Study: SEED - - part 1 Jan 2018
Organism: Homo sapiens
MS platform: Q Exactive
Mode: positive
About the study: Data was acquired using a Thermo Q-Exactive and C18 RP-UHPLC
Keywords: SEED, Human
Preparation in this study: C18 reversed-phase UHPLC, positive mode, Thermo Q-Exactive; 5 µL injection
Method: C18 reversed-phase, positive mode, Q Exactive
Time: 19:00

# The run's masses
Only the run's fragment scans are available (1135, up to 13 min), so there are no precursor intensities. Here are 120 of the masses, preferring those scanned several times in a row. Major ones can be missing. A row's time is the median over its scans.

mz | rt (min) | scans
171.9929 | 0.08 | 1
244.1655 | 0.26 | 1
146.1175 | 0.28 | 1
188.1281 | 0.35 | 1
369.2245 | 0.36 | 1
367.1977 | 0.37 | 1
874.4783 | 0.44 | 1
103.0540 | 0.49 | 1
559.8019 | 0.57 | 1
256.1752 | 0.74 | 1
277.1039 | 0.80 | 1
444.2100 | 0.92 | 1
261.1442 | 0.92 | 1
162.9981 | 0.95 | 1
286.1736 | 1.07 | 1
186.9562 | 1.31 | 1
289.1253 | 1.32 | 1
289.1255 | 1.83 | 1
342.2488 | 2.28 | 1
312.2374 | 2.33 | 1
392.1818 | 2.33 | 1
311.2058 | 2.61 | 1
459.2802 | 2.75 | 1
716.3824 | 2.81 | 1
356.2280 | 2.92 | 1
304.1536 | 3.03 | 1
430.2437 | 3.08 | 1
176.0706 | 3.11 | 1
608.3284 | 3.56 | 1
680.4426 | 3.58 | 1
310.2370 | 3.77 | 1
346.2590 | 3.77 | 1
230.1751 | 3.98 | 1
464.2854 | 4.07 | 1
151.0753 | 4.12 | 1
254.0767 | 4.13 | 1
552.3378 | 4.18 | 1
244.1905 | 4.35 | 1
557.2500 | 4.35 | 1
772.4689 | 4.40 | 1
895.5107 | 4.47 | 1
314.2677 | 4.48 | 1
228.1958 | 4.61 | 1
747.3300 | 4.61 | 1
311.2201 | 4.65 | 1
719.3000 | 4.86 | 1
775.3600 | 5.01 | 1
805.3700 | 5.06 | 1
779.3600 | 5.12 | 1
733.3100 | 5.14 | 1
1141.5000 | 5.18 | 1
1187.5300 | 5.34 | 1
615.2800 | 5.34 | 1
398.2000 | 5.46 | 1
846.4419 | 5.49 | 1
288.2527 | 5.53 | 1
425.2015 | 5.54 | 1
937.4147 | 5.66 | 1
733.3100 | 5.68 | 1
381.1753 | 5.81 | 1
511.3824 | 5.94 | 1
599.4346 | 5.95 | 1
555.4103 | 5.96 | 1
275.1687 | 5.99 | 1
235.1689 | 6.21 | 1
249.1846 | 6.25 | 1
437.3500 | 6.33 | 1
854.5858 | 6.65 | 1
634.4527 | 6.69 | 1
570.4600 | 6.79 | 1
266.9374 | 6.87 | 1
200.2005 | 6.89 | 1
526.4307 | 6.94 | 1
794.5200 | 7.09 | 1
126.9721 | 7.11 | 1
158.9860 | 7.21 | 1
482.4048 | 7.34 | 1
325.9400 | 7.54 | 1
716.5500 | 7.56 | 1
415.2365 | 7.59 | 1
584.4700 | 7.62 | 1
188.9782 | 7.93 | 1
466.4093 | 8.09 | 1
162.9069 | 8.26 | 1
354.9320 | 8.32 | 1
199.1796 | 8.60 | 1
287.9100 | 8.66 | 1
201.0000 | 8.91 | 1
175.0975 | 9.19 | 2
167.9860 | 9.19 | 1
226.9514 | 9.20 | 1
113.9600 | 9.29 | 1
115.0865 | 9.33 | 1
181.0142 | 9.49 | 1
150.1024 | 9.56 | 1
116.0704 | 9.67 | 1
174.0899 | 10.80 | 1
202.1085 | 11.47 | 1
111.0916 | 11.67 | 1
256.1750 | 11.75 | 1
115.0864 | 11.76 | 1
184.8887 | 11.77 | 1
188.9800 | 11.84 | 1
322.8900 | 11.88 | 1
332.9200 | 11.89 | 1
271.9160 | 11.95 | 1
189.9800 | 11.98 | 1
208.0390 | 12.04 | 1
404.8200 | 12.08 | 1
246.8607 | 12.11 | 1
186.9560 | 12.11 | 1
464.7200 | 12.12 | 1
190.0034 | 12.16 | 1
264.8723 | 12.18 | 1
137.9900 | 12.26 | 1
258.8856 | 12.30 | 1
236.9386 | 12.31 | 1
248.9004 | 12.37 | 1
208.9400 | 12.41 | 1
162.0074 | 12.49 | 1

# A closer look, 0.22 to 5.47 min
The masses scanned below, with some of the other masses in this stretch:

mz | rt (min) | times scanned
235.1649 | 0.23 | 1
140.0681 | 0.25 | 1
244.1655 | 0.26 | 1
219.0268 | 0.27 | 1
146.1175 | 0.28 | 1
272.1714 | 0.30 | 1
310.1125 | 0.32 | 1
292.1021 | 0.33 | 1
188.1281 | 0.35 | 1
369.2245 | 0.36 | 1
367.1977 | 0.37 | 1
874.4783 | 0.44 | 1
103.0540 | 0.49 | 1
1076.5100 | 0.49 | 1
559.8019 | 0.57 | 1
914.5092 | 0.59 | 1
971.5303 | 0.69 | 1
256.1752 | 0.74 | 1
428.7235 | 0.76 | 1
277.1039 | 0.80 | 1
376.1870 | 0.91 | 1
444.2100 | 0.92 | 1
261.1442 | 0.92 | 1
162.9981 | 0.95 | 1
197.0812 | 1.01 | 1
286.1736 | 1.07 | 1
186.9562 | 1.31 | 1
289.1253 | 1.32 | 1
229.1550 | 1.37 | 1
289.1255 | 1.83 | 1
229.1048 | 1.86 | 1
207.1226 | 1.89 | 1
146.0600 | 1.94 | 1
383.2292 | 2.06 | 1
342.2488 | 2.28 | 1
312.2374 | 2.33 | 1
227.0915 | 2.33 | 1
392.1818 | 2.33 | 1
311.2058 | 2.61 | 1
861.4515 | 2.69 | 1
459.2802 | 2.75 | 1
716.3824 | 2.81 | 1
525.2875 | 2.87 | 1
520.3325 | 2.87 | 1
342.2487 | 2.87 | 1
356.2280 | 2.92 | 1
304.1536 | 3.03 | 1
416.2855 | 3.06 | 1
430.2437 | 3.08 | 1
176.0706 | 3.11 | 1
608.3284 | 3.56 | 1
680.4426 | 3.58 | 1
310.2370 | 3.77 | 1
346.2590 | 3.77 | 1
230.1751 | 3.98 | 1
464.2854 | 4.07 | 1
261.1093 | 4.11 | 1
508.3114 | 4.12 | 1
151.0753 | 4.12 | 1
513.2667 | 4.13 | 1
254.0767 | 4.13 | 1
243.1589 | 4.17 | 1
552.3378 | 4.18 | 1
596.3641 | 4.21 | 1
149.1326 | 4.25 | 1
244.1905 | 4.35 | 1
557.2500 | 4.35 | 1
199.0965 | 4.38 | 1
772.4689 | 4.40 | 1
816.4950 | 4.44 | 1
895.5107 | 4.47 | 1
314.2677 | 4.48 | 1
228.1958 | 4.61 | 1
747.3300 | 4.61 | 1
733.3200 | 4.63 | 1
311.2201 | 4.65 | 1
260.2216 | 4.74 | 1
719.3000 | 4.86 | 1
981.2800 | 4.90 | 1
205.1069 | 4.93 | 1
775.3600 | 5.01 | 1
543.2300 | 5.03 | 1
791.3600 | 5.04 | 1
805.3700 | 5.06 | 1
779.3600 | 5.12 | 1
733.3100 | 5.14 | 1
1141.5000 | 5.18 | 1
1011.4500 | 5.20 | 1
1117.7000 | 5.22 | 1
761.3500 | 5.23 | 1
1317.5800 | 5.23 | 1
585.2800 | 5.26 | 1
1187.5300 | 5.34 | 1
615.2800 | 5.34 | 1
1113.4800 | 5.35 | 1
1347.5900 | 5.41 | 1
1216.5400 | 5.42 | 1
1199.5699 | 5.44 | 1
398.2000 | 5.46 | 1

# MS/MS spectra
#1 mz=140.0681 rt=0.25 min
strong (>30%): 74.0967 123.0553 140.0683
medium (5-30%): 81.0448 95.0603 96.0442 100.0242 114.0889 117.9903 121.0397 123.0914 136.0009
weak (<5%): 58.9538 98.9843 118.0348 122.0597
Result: By mass alone: 95.0603 C5H7N2+, 81.0448 C4H5N2+.

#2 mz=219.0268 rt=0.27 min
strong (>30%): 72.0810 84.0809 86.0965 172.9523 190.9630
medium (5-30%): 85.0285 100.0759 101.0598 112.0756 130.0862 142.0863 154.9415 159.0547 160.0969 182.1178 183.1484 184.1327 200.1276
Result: By mass alone: 85.0285 C4H5O2+.

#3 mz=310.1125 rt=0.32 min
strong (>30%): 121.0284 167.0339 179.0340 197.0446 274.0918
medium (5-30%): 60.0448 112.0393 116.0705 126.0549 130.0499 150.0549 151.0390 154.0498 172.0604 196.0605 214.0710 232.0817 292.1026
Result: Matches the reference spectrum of N-acetylneuraminate. Formula C11H19NO9, ion [M+H]+, structure CC(O)=NC1C(O)CC(O)(C(=O)O)OC1C(O)C(O)CO. Alternative with the same formula: Aceneuramic acid (CC(=O)NC(C(O)CC(=O)C(=O)O)C(O)C(O)C(O)CO).
Peak formulas, by exact mass: 60.0448: C2H6NO+; 112.0393: C5H6NO2+; 121.0284: C7H5O2+; 126.0549: C6H8NO2+; 130.0499: C5H8NO3+; 150.0549: C8H8NO2+; 151.0390: C8H7O3+; 154.0498: C7H8NO3+; 167.0339: C8H7O4+; 172.0604: C7H10NO4+; 179.0340: C9H7O4+; 196.0605: C9H10NO4+; 197.0446: C9H9O5+; 214.0710: C9H12NO5+; 232.0817: C9H14NO6+ loss of C2H6O3; 274.0918: C11H16NO7+ loss of 2 H2O; 292.1026: C11H18NO8+ loss of H2O

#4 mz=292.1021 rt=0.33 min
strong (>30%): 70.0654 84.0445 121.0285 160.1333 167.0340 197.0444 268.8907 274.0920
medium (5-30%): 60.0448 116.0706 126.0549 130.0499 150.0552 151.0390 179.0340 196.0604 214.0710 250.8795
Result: Comes out with scan 3, and the two masses fit one molecule, C11H19NO9, as [M+H]+ there and [M+H-H2O]+ here. The ion is then C11H18NO8+.
Peak formulas, by exact mass: 60.0448: C2H6NO+; 70.0654: C4H8N+; 84.0445: C4H6NO+; 116.0706: C5H10NO2+; 121.0285: C7H5O2+; 126.0549: C6H8NO2+; 130.0499: C5H8NO3+; 150.0552: C8H8NO2+; 151.0390: C8H7O3+; 160.1333: C8H18NO2+; 167.0340: C8H7O4+; 179.0340: C9H7O4+; 196.0604: C9H10NO4+; 197.0444: C9H9O5+; 214.0710: C9H12NO5+ loss of C2H6O3; 274.0920: C11H16NO7+ loss of H2O

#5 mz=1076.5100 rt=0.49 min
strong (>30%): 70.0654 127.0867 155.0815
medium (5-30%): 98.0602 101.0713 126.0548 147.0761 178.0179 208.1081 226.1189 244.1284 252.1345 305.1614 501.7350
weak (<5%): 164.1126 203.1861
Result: By mass alone: 155.0815 C7H11N2O2+, 147.0761 C5H11N2O3+, 127.0867 C6H11N2O+, 101.0713 C4H9N2O+, 98.0602 C5H8NO+, 70.0654 C4H8N+. Possible markers: 70.0654 (proline immonium).

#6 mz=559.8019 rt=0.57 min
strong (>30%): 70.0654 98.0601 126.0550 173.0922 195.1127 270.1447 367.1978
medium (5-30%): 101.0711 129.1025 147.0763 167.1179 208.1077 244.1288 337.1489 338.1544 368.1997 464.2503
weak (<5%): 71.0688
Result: By mass alone: 173.0922 C7H13N2O3+, 167.1179 C9H15N2O+, 147.0763 C5H11N2O3+, 129.1025 C6H13N2O+, 126.0550 C6H8NO2+, 101.0711 C4H9N2O+, 98.0601 C5H8NO+, 70.0654 C4H8N+. Possible markers: 70.0654 (proline immonium).

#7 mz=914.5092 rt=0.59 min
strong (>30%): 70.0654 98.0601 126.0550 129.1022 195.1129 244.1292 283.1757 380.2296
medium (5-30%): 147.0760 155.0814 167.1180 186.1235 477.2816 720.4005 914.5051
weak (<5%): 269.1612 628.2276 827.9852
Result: Best ion formula, uncertain: C43H68N11O11+. (p = 0.54).
Peak formulas, by exact mass: 70.0654: C4H8N+; 98.0601: C5H8NO+; 126.0550: C6H8NO2+; 129.1022: C6H13N2O+; 147.0760: C5H11N2O3+; 155.0814: C7H11N2O2+; 167.1180: C9H15N2O+; 186.1235: C8H16N3O2+; 195.1129: C10H15N2O2+; 244.1292: C10H18N3O4+; 914.5051: precursor

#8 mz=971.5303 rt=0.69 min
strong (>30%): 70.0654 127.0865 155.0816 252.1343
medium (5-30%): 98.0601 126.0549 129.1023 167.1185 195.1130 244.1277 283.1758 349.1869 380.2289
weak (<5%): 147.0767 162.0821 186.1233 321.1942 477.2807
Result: Best ion formula, uncertain: C45H71N12O12+. (p = 0.70).
Structure candidates for C45H70N12O12 [M+H]+, most likely first: NCCCCC(NC(=O)CNC(=O)C1CCCN1C(=O)C1CCCN1C(=O)C1CCCN1C(=O)C1CCCN1C(=O)C1CCCN1C(=O)CN)C(=O)N1CCCC1C(=O)NC(CCC(N)=O)C(=O)O (in silico) 11%; not listed 89%
Peak formulas, by exact mass: 70.0654: C4H8N+; 98.0601: C5H8NO+; 126.0549: C6H8NO2+; 127.0865: C6H11N2O+; 129.1023: C6H13N2O+; 155.0816: C7H11N2O2+; 167.1185: C9H15N2O+; 186.1233: C8H16N3O2+; 195.1130: C10H15N2O2+; 252.1343: C12H18N3O3+

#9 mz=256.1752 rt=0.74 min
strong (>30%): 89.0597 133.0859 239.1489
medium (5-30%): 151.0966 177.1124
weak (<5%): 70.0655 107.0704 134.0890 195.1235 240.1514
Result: [M+NH4]+ of C10H22O6; probably pentaethylene glycol, OCCOCCOCCOCCOCCO or a near isomer. (p = 0.75).
Structure candidates for C10H22O6 [M+NH4]+, most likely first: pentaethylene glycol, OCCOCCOCCOCCOCCO 46%; not listed 54%
Peak formulas, by exact mass: 89.0597: C4H9O2+; 133.0859: C6H13O3+; 151.0966: C6H15O4+; 177.1124: C8H17O4+; 239.1489: C10H23O6+ loss of NH3

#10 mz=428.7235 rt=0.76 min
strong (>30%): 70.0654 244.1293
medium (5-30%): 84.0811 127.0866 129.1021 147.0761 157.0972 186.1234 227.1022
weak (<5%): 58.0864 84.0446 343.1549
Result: By mass alone: 157.0972 C7H13N2O2+, 147.0761 C5H11N2O3+, 127.0866 C6H11N2O+, 84.0811 C5H10N+, 70.0654 C4H8N+. Possible markers: 70.0654 (proline immonium).

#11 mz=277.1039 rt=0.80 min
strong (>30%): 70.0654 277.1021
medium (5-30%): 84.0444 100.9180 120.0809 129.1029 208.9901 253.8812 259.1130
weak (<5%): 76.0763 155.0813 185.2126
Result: Appears at about the same time as scan 9, and the two masses fit one molecule, C10H22O6, as [M+NH4]+ there and [M+K]+ here. Going by this scan only: By mass alone: 129.1029 C6H13N2O+, 84.0444 C4H6NO+, 76.0763 C3H10NO+, 70.0654 C4H8N+. Possible markers: 84.0444 (glutamate or glutamine fragment), 70.0654 (proline immonium).

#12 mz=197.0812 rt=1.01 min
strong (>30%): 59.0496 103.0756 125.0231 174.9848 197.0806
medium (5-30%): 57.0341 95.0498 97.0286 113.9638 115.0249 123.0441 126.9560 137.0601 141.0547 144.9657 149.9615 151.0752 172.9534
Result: Best ion formula, uncertain: C10H13O4+. (p = 0.82).
Peak formulas, by exact mass: 57.0341: C3H5O+; 59.0496: C3H7O+; 95.0498: C6H7O+; 97.0286: C5H5O2+; 123.0441: C7H7O2+ loss of C3H6O2; 125.0231: C6H5O3+ loss of C4H8O; 137.0601: C8H9O2+ loss of C2H4O2; 141.0547: C7H9O3+ loss of C3H4O; 151.0752: C9H11O2+ loss of CH2O2; 197.0806: precursor

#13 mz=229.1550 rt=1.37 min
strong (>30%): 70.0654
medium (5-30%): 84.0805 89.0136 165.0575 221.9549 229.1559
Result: Likely formula C11H20N2O3 ([M+H]+, ion C11H21N2O3+). (p = 0.90). Likely class: Carboxylic acids and derivatives.
Structure candidates for C11H20N2O3 [M+H]+, most likely first: Pro-ile, CCC(C)C(NC(=O)C1CCCN1)C(=O)O 14%; not listed 86%
Peak formulas, by exact mass: 70.0654: C4H8N+; 84.0805: C5H10N+; 229.1559: precursor

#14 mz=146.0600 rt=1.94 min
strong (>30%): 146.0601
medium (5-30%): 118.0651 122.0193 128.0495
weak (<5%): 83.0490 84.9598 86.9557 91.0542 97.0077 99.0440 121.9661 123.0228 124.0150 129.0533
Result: Ion formula C9H8NO+; adduct and structure open. A better scan would help confirm this. (p = 0.97).
Peak formulas, by exact mass: 91.0542: C7H7+ loss of C2HNO; 118.0651: C8H8N+ loss of CO; 128.0495: C9H6N+ loss of H2O; 146.0601: precursor

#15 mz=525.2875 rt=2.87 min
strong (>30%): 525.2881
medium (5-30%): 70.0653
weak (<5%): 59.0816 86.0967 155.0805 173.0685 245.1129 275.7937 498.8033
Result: By mass alone: 86.0967 C5H12N+, 70.0653 C4H8N+. Possible markers: 86.0967 (leucine or isoleucine immonium), 70.0653 (proline immonium).

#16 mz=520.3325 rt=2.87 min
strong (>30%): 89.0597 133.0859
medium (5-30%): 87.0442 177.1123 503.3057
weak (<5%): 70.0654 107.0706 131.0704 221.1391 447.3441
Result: Neutral formula C22H46O12 ([M+NH4]+); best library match undecaethylene glycol, SMILES OCCOCCOCCOCCOCCOCCOCCOCCOCCOCCOCCO. (Organooxygen compounds).
Peak formulas, by exact mass: 87.0442: C4H7O2+; 89.0597: C4H9O2+ (piece *CCOCCO); 131.0704: C6H11O3+; 133.0859: C6H13O3+ (piece *CCOCCOCCO); 177.1123: C8H17O4+ (piece *CCOCCOCCOCCO); 221.1391: C10H21O5+ (piece *CCOCCOCCOCCOCCO); 503.3057: C22H47O12+ loss of NH3

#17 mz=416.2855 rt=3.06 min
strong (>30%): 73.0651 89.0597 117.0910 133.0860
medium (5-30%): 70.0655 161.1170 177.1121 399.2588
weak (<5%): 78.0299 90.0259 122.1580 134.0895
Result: [M+NH4]+ of C18H38O9, probably 3,6,9,12,15,18,21,24-octaoxahexacosan-1-ol, CCOCCOCCOCCOCCOCCOCCOCCOCCO. (p = 0.73). Likely class: Organooxygen compounds.
Structure candidates for C18H38O9 [M+NH4]+, most likely first: 3,6,9,12,15,18,21,24-octaoxahexacosan-1-ol, CCOCCOCCOCCOCCOCCOCCOCCOCCO 73%; not listed 27%
Peak formulas, by exact mass: 73.0651: C4H9O+ (piece *CCOCC); 89.0597: C4H9O2+; 117.0910: C6H13O2+ (piece *CCOCCOCC); 133.0860: C6H13O3+; 161.1170: C8H17O3+ (piece *CCOCCOCCOCC); 177.1121: C8H17O4+; 399.2588: C18H39O9+ loss of NH3

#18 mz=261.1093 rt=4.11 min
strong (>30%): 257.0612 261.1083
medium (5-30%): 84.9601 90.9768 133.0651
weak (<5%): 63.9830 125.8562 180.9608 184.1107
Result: Best ion formula, uncertain: C13H18NaO4+. This ion alone may not settle the call.

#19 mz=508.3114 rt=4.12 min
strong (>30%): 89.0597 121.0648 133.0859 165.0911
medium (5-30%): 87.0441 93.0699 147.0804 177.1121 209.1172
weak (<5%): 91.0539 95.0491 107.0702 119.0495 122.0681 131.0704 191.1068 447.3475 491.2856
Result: [M+NH4]+ of C24H42O10, probably OCCOCCOCCOCCOCCOCCOCCOCCOCCOc1ccccc1. (p = 0.76). Likely class: Phenol ethers.
Structure candidates for C24H42O10 [M+NH4]+, most likely first: OCCOCCOCCOCCOCCOCCOCCOCCOCCOc1ccccc1 76%; not listed 24%
Peak formulas, by exact mass: 87.0441: C4H7O2+; 89.0597: C4H9O2+ (piece *CCOCCO); 93.0699: C7H9+; 121.0648: C8H9O+ (piece *CCOc1ccccc1); 133.0859: C6H13O3+ (piece *CCOCCOCCO); 147.0804: C10H11O+; 165.0911: C10H13O2+ (piece *CCOCCOc1ccccc1); 177.1121: C8H17O4+ (piece *CCOCCOCCOCCO); 209.1172: C12H17O3+ (piece *CCOCCOCCOc1ccccc1); 491.2856: C24H43O10+ loss of NH3

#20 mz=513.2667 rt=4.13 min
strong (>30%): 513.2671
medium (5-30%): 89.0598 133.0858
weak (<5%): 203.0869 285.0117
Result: Elutes with scan 19, and the two masses fit one molecule, C24H42O10, as [M+NH4]+ there and [M+Na]+ here. [M+Na]+ of C24H42O10, probably OCCOCCOCCOCCOCCOCCOCCOCCOCCOc1ccccc1. This ion alone may not settle the call. (p = 0.72).
Peak formulas, by exact mass: 89.0598: C4H9O2+ (piece *CCOCCO); 133.0858: C6H13O3+ (piece *CCOCCOCCO); 513.2671: precursor

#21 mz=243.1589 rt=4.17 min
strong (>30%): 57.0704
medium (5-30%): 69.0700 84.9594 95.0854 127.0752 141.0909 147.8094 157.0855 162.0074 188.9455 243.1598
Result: Best ion formula, uncertain: C13H23O4+. (p = 0.65).
Peak formulas, by exact mass: 57.0704: C4H9+; 69.0700: C5H9+; 95.0854: C7H11+; 127.0752: C7H11O2+; 141.0909: C8H13O2+; 157.0855: C8H13O3+ loss of C5H10O; 243.1598: precursor

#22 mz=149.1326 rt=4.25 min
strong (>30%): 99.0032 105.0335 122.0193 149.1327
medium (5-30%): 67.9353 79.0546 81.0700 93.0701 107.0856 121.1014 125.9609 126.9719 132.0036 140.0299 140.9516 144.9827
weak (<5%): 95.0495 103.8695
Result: Best ion formula, uncertain: C11H17+. Much of the strong signal is not assigned to this ion.

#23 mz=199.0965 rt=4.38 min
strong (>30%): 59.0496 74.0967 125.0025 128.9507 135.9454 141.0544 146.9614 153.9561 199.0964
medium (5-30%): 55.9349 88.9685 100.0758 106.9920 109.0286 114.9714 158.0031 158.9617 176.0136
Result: Ion formula C10H15O4+; adduct and structure open. This ion alone may not settle the call. Much of the strong signal is not assigned to this ion.

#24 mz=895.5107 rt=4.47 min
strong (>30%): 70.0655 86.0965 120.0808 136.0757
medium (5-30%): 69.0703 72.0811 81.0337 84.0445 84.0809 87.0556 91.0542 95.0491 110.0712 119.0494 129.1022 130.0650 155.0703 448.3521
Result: By mass alone: 155.0703 C8H11O3+, 136.0757 C8H10NO+, 130.0650 C9H8N+, 129.1022 C6H13N2O+, 120.0808 C8H10N+, 110.0712 C5H8N3+, 91.0542 C7H7+, 87.0556 C3H7N2O+, 86.0965 C5H12N+, 84.0809 C5H10N+, 84.0445 C4H6NO+, 81.0337 C5H5O+, 72.0811 C4H10N+, 70.0655 C4H8N+, 69.0703 C5H9+. Possible markers: 136.0757 (tyrosine immonium), 120.0808 (phenylalanine immonium), 110.0712 (histidine immonium).

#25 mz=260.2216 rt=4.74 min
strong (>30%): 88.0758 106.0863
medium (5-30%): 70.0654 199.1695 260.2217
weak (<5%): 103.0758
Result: [M+H]+ of C14H29NO3, probably N,N-bis(2-hydroxyethyl)decanamide, CCCCCCCCCC(=O)N(CCO)CCO. (p = 0.77). Likely class: Fatty Acyls.
Structure candidates for C14H29NO3 [M+H]+, most likely first: N,N-bis(2-hydroxyethyl)decanamide, CCCCCCCCCC(=O)N(CCO)CCO 77%; not listed 23%
Peak formulas, by exact mass: 70.0654: C4H8N+; 88.0758: C4H10NO+; 106.0863: C4H12NO2+ (piece *N(CCO)CCO); 199.1695: C12H23O2+ loss of C2H7NO; 260.2217: precursor

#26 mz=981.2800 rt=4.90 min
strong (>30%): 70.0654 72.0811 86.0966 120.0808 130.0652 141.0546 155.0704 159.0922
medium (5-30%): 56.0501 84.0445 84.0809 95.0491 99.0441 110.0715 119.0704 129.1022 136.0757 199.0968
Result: By mass alone: 159.0922 C10H11N2+, 155.0704 C8H11O3+, 136.0757 C8H10NO+, 130.0652 C9H8N+, 120.0808 C8H10N+, 119.0704 C5H11O3+, 99.0441 C5H7O2+, 95.0491 C6H7O+, 86.0966 C5H12N+, 84.0809 C5H10N+, 84.0445 C4H6NO+, 72.0811 C4H10N+, 70.0654 C4H8N+, 56.0501 C3H6N+. Possible markers: 159.0922 (tryptophan immonium), 136.0757 (tyrosine immonium), 130.0652 (indole methylene).

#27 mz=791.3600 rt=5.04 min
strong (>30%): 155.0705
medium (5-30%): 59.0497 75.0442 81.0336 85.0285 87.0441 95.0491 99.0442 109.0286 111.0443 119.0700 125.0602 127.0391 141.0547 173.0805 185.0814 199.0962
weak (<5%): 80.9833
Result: By mass alone: 155.0705 C8H11O3+, 141.0547 C7H9O3+, 127.0391 C6H7O3+, 125.0602 C7H9O2+, 119.0700 C5H11O3+, 111.0443 C6H7O2+, 109.0286 C6H5O2+, 99.0442 C5H7O2+, 95.0491 C6H7O+, 87.0441 C4H7O2+, 85.0285 C4H5O2+, 81.0336 C5H5O+, 75.0442 C3H7O2+, 59.0497 C3H7O+.

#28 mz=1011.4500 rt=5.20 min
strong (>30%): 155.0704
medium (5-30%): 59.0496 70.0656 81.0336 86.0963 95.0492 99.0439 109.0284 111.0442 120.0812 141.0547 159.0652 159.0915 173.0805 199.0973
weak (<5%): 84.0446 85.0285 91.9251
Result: By mass alone: 159.0915 C10H11N2+, 155.0704 C8H11O3+, 141.0547 C7H9O3+, 120.0812 C8H10N+, 111.0442 C6H7O2+, 109.0284 C6H5O2+, 95.0492 C6H7O+, 86.0963 C5H12N+, 81.0336 C5H5O+, 70.0656 C4H8N+, 59.0496 C3H7O+.

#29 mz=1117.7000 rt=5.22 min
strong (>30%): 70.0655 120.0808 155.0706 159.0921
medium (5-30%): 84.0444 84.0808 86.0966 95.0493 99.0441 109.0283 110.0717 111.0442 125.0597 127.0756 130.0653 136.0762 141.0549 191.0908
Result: By mass alone: 159.0921 C10H11N2+, 155.0706 C8H11O3+, 141.0549 C7H9O3+, 136.0762 C8H10NO+, 130.0653 C9H8N+, 127.0756 C7H11O2+, 125.0597 C7H9O2+, 120.0808 C8H10N+, 111.0442 C6H7O2+, 99.0441 C5H7O2+, 95.0493 C6H7O+, 86.0966 C5H12N+, 84.0808 C5H10N+, 84.0444 C4H6NO+, 70.0655 C4H8N+. Possible markers: 159.0921 (tryptophan immonium), 120.0808 (phenylalanine immonium), 86.0966 (leucine or isoleucine immonium).

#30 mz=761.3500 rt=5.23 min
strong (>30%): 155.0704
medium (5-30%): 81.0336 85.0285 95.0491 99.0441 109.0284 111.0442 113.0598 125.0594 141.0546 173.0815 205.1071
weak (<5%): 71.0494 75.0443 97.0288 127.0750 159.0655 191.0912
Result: By mass alone: 155.0704 C8H11O3+, 141.0546 C7H9O3+, 113.0598 C6H9O2+, 111.0442 C6H7O2+, 109.0284 C6H5O2+, 99.0441 C5H7O2+, 95.0491 C6H7O+, 85.0285 C4H5O2+, 81.0336 C5H5O+.

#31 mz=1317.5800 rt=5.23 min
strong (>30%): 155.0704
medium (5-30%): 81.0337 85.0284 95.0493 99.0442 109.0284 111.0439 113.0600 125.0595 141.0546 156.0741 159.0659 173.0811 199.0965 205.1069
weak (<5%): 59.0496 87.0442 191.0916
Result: By mass alone: 155.0704 C8H11O3+, 141.0546 C7H9O3+, 113.0600 C6H9O2+, 109.0284 C6H5O2+, 99.0442 C5H7O2+, 95.0493 C6H7O+, 85.0284 C4H5O2+, 81.0337 C5H5O+.

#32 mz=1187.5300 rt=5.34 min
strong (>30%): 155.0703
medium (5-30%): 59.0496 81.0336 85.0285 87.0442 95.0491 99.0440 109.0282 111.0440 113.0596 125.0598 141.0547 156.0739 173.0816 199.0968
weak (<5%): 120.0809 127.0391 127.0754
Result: By mass alone: 155.0703 C8H11O3+, 141.0547 C7H9O3+, 125.0598 C7H9O2+, 111.0440 C6H7O2+, 99.0440 C5H7O2+, 95.0491 C6H7O+, 87.0442 C4H7O2+, 85.0285 C4H5O2+, 81.0336 C5H5O+, 59.0496 C3H7O+.

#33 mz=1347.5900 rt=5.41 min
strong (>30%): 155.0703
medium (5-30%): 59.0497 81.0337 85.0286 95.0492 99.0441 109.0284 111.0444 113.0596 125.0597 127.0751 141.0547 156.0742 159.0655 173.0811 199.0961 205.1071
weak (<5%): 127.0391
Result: By mass alone: 155.0703 C8H11O3+, 141.0547 C7H9O3+, 125.0597 C7H9O2+, 111.0444 C6H7O2+, 109.0284 C6H5O2+, 99.0441 C5H7O2+, 95.0492 C6H7O+, 85.0286 C4H5O2+, 81.0337 C5H5O+, 59.0497 C3H7O+.

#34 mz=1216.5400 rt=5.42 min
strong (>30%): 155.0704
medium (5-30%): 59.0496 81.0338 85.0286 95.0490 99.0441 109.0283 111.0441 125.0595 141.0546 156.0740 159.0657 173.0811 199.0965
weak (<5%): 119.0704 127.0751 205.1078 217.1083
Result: By mass alone: 155.0704 C8H11O3+, 141.0546 C7H9O3+, 111.0441 C6H7O2+, 99.0441 C5H7O2+, 85.0286 C4H5O2+, 81.0338 C5H5O+, 59.0496 C3H7O+.

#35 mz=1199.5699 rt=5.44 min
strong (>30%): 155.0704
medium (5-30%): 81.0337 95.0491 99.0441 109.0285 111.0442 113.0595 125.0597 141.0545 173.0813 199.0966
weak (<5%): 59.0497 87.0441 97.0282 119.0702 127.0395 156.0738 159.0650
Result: By mass alone: 155.0704 C8H11O3+, 125.0597 C7H9O2+, 111.0442 C6H7O2+, 109.0285 C6H5O2+, 99.0441 C5H7O2+, 95.0491 C6H7O+, 81.0337 C5H5O+.

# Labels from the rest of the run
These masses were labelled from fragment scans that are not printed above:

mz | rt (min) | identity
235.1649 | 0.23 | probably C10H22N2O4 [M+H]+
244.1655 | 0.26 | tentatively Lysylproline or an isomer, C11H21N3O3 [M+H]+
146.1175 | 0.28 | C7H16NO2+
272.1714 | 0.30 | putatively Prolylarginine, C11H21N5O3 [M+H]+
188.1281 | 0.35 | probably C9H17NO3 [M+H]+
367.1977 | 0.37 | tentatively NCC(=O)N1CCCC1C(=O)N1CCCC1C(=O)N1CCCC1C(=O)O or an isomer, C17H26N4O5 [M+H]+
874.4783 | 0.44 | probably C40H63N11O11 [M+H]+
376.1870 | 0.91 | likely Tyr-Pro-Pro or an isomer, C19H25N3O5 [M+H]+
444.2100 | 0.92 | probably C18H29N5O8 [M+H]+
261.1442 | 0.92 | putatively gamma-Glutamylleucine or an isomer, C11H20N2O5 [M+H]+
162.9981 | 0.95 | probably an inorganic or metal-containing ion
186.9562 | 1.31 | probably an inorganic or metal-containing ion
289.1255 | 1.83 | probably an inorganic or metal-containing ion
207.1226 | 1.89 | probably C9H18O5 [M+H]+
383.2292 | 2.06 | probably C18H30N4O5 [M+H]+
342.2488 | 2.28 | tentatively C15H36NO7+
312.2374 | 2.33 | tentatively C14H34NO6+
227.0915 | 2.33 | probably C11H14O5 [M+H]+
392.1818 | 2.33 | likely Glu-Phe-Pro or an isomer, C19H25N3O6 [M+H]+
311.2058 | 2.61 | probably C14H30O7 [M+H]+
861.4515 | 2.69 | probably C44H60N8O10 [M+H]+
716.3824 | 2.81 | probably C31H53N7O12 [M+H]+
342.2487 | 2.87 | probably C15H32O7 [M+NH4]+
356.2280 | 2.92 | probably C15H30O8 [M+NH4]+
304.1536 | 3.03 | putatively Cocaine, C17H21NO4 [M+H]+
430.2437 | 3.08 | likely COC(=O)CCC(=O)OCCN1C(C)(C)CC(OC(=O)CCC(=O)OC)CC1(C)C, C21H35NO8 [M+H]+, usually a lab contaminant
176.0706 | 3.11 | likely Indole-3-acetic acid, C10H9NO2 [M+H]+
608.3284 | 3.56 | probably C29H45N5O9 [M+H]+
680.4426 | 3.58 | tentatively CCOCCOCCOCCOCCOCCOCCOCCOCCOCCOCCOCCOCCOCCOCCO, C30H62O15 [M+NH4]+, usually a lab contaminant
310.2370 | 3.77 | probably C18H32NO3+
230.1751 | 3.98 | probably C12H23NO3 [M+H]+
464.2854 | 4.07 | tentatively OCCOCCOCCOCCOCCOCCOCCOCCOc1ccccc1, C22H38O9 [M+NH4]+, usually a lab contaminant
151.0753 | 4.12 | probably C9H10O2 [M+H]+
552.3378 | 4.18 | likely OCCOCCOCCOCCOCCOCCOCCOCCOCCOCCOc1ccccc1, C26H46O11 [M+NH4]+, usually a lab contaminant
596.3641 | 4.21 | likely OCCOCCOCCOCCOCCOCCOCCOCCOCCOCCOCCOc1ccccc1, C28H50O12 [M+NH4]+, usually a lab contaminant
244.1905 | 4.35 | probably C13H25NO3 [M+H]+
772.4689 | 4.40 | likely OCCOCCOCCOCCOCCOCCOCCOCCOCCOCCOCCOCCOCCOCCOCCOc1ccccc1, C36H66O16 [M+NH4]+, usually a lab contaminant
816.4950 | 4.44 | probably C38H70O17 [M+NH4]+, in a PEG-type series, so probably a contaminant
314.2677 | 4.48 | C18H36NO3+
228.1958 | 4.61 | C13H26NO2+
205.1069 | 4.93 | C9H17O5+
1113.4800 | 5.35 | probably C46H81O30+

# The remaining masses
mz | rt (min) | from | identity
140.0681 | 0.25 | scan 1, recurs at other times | unknown (perhaps background, or a peak's tail)
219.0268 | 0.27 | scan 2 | unknown
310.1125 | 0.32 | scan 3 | putatively N-acetylneuraminate or an isomer, C11H19NO9 [M+H]+
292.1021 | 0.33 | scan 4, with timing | probably [M+H-H2O]+ of the molecule that gives 310.1125 (putatively N-acetylneuraminate or an isomer)
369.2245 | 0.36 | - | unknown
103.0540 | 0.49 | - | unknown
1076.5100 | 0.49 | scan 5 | unknown
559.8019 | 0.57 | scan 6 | unknown
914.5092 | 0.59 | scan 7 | tentatively C43H68N11O11+
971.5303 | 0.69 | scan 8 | tentatively C45H71N12O12+
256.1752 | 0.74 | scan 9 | likely pentaethylene glycol or an isomer, C10H22O6 [M+NH4]+, usually a lab contaminant
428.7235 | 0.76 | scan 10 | unknown
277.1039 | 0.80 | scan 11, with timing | probably [M+K]+ of the molecule that gives 256.1752 (likely pentaethylene glycol or an isomer), usually a lab contaminant
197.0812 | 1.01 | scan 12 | tentatively C10H13O4+
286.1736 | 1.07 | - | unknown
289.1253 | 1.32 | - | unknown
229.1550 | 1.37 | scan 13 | probably C11H20N2O3 [M+H]+
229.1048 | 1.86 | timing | probably [M+Na]+ of the molecule that gives 207.1226 (C9H18O5)
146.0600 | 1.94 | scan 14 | probably C9H8NO+
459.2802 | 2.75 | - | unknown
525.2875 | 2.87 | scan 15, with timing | probably [M+Na]+ of the molecule that gives 520.3325 (putatively undecaethylene glycol), usually a lab contaminant
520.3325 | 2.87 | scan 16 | putatively undecaethylene glycol, C22H46O12 [M+NH4]+, usually a lab contaminant
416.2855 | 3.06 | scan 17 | likely 3,6,9,12,15,18,21,24-octaoxahexacosan-1-ol, C18H38O9 [M+NH4]+, usually a lab contaminant
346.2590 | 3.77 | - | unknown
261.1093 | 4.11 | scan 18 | tentatively C13H18NaO4+
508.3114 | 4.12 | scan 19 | likely OCCOCCOCCOCCOCCOCCOCCOCCOCCOc1ccccc1, C24H42O10 [M+NH4]+, usually a lab contaminant
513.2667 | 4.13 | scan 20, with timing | probably [M+Na]+ of the molecule that gives 508.3114 (likely OCCOCCOCCOCCOCCOCCOCCOCCOCCOc1ccccc1), usually a lab contaminant
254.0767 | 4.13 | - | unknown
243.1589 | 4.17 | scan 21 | tentatively C13H23O4+
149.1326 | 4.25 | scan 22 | tentatively C11H17+ (the spectrum may be mixed)
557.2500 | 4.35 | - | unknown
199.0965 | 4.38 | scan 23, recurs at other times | probably C10H15O4+ (the spectrum may be mixed) (perhaps background, or a peak's tail)
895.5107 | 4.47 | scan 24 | unknown
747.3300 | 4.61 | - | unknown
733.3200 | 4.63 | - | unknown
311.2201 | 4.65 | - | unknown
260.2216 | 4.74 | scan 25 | likely N,N-bis(2-hydroxyethyl)decanamide, C14H29NO3 [M+H]+, usually a lab contaminant
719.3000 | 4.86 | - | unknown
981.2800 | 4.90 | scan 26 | unknown
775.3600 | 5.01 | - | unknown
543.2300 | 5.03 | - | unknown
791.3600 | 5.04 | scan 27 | unknown
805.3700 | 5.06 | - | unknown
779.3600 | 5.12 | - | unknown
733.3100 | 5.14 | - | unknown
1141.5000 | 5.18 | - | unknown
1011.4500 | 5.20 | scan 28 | unknown
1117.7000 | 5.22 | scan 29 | unknown
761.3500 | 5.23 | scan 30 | unknown
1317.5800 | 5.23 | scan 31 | unknown
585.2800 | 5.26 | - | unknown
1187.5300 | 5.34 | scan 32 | unknown
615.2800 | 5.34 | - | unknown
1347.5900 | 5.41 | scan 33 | unknown
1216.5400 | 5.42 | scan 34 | unknown
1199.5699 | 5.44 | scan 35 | unknown
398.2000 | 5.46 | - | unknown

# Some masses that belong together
- At 0.32 min, 2 masses probably come from one molecule, putatively N-acetylneuraminate or an isomer (C11H19NO9): 310.1125 [M+H]+ and 292.1021 [M+H-H2O]+.
- At 0.74 min, 2 masses probably come from one molecule, likely pentaethylene glycol or an isomer (C10H22O6), usually a lab contaminant: 256.1752 [M+NH4]+ and 277.1039 [M+K]+.
- At 1.89 min, 2 masses probably come from one molecule, C9H18O5: 207.1226 [M+H]+ and 229.1048 [M+Na]+.
- At 2.87 min, 2 masses probably come from one molecule, putatively undecaethylene glycol (C22H46O12), usually a lab contaminant: 520.3325 [M+NH4]+ and 525.2875 [M+Na]+.
- At 4.12 min, 2 masses probably come from one molecule, likely OCCOCCOCCOCCOCCOCCOCCOCCOCCOc1ccccc1 (C24H42O10), usually a lab contaminant: 508.3114 [M+NH4]+ and 513.2667 [M+Na]+.